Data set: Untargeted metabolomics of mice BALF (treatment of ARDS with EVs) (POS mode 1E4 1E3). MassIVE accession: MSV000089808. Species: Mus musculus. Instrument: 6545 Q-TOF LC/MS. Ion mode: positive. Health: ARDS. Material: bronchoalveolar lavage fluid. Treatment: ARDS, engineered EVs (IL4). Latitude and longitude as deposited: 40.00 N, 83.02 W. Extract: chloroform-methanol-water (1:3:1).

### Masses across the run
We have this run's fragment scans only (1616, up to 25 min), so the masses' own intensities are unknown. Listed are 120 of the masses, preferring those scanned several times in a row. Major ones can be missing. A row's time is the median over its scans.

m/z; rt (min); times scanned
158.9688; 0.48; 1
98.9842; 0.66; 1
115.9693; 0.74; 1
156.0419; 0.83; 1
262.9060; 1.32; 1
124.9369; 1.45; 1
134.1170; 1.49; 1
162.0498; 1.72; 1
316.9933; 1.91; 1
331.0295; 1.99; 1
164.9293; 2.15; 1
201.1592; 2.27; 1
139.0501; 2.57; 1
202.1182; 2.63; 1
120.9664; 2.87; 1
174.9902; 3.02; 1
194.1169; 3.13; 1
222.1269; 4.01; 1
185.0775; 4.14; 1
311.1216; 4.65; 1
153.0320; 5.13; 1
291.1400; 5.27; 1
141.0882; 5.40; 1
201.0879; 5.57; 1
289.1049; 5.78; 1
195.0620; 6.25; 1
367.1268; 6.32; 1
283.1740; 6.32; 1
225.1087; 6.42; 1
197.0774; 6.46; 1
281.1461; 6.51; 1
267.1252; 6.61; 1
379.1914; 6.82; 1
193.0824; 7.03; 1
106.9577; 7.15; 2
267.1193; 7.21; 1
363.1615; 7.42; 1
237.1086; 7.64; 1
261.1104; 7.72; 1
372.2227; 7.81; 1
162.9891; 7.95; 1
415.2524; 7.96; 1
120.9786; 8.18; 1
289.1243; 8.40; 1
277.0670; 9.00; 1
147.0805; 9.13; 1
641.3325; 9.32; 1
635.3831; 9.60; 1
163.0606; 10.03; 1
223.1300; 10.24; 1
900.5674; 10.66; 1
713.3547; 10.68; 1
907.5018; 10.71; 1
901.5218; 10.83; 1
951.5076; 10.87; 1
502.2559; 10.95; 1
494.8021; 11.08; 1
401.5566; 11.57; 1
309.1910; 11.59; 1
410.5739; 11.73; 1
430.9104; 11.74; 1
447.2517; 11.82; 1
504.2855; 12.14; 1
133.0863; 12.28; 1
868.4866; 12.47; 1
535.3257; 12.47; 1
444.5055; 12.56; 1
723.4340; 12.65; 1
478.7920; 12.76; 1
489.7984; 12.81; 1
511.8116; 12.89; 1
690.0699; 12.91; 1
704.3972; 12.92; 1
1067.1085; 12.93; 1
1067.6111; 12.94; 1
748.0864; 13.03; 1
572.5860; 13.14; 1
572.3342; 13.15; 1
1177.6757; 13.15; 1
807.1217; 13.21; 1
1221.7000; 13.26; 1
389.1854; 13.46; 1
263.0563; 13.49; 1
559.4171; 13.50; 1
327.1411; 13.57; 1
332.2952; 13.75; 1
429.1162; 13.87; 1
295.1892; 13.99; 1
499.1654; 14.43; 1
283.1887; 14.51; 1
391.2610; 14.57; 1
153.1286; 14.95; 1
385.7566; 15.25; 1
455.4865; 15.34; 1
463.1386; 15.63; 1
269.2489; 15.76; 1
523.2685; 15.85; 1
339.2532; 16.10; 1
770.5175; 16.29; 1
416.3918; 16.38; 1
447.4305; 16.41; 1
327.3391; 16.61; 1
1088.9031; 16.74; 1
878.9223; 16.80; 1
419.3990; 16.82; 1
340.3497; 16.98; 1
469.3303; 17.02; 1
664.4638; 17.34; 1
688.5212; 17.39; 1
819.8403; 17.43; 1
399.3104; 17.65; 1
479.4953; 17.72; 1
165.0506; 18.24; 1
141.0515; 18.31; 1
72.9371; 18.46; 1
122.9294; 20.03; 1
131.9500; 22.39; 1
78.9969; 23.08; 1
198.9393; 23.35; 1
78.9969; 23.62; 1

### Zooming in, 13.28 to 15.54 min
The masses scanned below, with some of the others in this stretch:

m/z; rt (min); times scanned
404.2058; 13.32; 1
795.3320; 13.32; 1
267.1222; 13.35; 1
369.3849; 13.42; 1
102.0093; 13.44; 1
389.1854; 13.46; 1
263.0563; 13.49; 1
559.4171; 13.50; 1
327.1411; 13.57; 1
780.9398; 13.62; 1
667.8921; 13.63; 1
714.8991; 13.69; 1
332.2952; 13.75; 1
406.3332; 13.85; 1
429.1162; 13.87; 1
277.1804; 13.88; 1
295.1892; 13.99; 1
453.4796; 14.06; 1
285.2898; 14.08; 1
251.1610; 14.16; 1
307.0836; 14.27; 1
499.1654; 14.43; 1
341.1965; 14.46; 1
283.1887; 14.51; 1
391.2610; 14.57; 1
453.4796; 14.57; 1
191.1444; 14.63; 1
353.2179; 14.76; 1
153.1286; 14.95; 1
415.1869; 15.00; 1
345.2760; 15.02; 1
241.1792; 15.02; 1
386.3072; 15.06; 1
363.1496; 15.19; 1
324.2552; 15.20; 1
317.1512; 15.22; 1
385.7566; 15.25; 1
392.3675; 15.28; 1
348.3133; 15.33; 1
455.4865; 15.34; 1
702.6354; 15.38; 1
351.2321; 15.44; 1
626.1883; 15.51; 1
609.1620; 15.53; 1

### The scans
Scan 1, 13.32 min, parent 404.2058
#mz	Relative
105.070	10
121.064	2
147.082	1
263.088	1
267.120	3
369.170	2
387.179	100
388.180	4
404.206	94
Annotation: Ion C22H30NO6+, likely [M+NH4]+ of C22H26O6; structure open. This scan alone may not settle the call. (p = 0.91).
Annotated peaks:
404.206 precursor
387.179 C22H27O6+ (NH3 lost)
105.070 C8H9+
Possible structures for C22H26O6 [M+NH4]+ (probability):
Cc1ccc(C2OC3COC(c4ccc(C)cc4)OC3C(C(O)CO)O2)cc1, p=42%
Cc1ccc(C2OCC(C(O)C(O)C3COC(c4ccc(C)cc4)O3)O2)cc1, p=8%
Cc1ccccc1C1OC2COC(c3ccccc3C)OC2C(C(O)CO)O1, p=4%
Cc1ccc(C2OCC(C3OC(c4ccc(C)cc4)OC3C(O)CO)O2)cc1, p=3%
none of these, p=43%

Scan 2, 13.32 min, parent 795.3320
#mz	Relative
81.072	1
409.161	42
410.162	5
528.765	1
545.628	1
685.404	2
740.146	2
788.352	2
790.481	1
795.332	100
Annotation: Appears at about the same time as scan 1, and the two masses fit one molecule, C22H26O6, as [M+NH4]+ there and [2M+Na]+ here. So this ion is probably C44H52NaO12+.

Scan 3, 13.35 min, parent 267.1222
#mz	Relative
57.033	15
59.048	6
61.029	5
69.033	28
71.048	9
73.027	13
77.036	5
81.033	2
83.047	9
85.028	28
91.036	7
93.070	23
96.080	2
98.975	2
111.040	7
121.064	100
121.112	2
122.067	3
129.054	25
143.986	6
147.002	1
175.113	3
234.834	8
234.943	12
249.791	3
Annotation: Ion formula C14H19O5+; adduct and structure open. (p = 1.00).
Annotated peaks:
129.054 C6H9O3+
121.064 C8H9O+
93.070 C7H9+
85.028 C4H5O2+
73.027 C3H5O2+
71.048 C4H7O+
69.033 C4H5O+
61.029 C2H5O2+
59.048 C3H7O+
57.033 C3H5O+
Possible structures for C14H20O6 [M+H-H2O]+ (probability):
Cc1ccc(C2OC(CO)C(O)C(C(O)CO)O2)cc1, p=6%
Cc1ccc(C2OCC(O)C(C(O)C(O)CO)O2)cc1, p=6%
none of these, p=88%

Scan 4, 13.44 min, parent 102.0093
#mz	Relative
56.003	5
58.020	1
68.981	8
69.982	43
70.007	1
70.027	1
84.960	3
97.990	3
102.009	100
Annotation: Reads as inorganic or metal-containing ion. This scan alone may not settle the call. (p = 0.72)

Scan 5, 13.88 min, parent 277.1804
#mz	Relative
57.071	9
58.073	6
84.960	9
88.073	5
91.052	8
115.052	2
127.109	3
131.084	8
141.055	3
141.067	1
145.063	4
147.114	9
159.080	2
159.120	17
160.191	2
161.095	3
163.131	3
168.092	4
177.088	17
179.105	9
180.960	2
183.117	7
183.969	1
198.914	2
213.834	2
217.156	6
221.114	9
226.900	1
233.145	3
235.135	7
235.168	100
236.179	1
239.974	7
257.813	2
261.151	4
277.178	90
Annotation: Tentative composition C17H25O3+. This scan alone may not settle the call. (p = 0.89).
Annotated peaks:
277.178 precursor
235.168 C15H23O2+ (C2H2O lost)
183.117 C14H15+
179.105 C11H15O2+ (C6H10O lost)
57.071 C4H9+

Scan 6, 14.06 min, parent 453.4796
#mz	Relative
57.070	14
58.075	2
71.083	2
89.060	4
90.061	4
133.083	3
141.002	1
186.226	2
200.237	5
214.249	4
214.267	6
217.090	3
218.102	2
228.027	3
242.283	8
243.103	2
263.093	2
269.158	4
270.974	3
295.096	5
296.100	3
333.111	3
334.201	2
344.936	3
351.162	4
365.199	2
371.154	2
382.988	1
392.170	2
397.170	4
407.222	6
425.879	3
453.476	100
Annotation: No confident match or formula.

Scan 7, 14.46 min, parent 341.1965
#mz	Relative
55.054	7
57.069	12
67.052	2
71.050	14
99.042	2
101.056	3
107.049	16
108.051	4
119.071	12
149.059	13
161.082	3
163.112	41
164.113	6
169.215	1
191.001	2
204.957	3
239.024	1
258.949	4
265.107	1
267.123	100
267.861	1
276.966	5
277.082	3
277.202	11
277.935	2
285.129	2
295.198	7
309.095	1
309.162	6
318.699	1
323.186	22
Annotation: Ion C18H29O6+, likely [M+H]+ of C18H28O6; structure open. (p = 0.95). Class: Benzene and substituted derivatives.
Annotated peaks:
323.186 C18H27O5+ (H2O lost)
267.123 C14H19O5+ (C4H10O lost)
163.112 C11H15O+
149.059 C9H9O2+
119.071 C5H11O3+
107.049 C7H7O+
71.050 C4H7O+
57.069 C4H9+
55.054 C4H7+
Possible structures for C18H28O6 [M+H]+ (probability):
CC(C)(C)c1cc(CCC(=O)OCC(CO)(CO)CO)ccc1O (in silico), p=21%
none of these, p=79%

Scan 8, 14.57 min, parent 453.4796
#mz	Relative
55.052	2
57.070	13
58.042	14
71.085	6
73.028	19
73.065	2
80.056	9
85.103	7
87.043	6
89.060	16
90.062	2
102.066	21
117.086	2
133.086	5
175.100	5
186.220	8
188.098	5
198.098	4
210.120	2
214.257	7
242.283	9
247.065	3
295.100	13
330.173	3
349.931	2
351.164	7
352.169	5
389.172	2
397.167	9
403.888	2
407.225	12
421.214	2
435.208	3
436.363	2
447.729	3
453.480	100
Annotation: No confident match or formula.

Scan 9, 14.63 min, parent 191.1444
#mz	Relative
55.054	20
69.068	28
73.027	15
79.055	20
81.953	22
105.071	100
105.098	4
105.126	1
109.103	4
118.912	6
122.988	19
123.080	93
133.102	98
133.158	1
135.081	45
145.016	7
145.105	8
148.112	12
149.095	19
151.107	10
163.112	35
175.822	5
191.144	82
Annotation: Precursor loses C2H4 to 163.112, C4H8 to 135.081.

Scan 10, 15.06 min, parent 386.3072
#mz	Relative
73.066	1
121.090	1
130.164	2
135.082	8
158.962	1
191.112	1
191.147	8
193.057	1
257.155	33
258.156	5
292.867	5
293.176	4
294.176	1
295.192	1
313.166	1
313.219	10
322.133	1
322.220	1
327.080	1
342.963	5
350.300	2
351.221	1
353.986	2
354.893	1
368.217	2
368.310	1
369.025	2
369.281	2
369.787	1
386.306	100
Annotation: Tentative composition C25H40NO2+. This scan alone may not settle the call.

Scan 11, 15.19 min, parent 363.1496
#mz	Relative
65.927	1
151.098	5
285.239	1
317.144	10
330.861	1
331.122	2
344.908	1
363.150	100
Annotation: Precursor loses CH4O to 331.122, CH2O2 to 317.144. Ranked ion formulas (unconfirmed): C13H23N4O8+ 0.18.

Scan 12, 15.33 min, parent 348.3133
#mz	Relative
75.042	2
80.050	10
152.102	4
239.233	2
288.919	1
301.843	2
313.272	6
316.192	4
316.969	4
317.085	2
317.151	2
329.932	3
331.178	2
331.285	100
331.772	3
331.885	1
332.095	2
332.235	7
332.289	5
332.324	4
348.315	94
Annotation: Precursor loses NH3 to 331.285.

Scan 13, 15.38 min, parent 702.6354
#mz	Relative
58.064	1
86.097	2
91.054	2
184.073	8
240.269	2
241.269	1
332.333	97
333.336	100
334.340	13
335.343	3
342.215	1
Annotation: Ranked ion formulas (unconfirmed): C45H84NO4+ 0.66.

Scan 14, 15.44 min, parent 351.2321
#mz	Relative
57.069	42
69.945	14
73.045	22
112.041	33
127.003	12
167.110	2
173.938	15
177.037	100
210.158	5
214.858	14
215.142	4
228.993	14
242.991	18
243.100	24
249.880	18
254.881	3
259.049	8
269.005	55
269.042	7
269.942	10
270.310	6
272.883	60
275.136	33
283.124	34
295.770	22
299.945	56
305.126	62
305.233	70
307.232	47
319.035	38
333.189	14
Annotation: No confident match or formula.

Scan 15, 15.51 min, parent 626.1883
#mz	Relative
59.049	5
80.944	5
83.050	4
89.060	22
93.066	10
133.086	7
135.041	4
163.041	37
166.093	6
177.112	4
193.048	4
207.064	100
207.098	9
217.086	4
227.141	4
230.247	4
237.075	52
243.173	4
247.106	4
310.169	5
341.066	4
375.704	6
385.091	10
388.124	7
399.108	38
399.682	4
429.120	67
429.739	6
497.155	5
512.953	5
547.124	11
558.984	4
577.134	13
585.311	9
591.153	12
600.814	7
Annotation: Ion formula C31H32NO13+; adduct and structure open. (p = 0.94).
Annotated peaks:
577.134 C30H25O12+
547.124 C29H23O11+
497.155 C30H25O7+
429.120 C25H19NO6+•
399.108 C21H19O8+
388.124 C16H22NO10+
385.091 C20H17O8+
341.066 C18H13O7+
243.173 C17H23O+
237.075 C12H13O5+
227.141 C16H19O+
217.086 C13H13O3+
207.064 C11H11O4+
193.048 C10H9O4+
177.112 C8H17O4+
133.086 C6H13O3+
89.060 C4H9O2+
59.049 C3H7O+

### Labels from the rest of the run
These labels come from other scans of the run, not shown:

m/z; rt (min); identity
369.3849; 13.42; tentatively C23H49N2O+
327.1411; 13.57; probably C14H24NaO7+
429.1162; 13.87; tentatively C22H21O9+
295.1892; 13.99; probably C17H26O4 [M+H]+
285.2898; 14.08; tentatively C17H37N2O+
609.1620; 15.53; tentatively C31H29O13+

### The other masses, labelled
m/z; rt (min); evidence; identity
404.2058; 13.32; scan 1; probably C22H26O6 [M+NH4]+
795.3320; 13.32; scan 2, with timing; probably [2M+Na]+ of the molecule that gives 404.2058 (C22H26O6)
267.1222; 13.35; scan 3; C14H19O5+
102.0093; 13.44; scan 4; probably an inorganic or metal-containing ion
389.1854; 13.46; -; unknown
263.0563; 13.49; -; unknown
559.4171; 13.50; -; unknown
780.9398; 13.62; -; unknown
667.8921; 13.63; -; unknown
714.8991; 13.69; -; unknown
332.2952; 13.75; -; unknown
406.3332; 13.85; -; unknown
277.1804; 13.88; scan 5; tentatively C17H25O3+
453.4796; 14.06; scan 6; unknown
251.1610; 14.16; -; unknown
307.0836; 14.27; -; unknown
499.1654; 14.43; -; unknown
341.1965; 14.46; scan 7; probably C18H28O6 [M+H]+
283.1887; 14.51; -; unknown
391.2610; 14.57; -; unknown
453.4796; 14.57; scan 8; unknown
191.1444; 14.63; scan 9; unknown
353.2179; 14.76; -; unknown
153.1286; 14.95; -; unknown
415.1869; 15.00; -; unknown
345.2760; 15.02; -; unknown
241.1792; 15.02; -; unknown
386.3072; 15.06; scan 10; tentatively C25H40NO2+
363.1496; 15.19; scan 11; unknown
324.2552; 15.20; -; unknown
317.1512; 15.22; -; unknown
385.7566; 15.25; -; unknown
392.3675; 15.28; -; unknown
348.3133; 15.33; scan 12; unknown
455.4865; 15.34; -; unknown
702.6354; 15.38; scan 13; unknown
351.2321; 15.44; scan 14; unknown
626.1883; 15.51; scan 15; C31H32NO13+

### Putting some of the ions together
- At 13.32 min, 2 masses probably come from one molecule, C22H26O6: 404.2058 [M+NH4]+ and 795.3320 [2M+Na]+.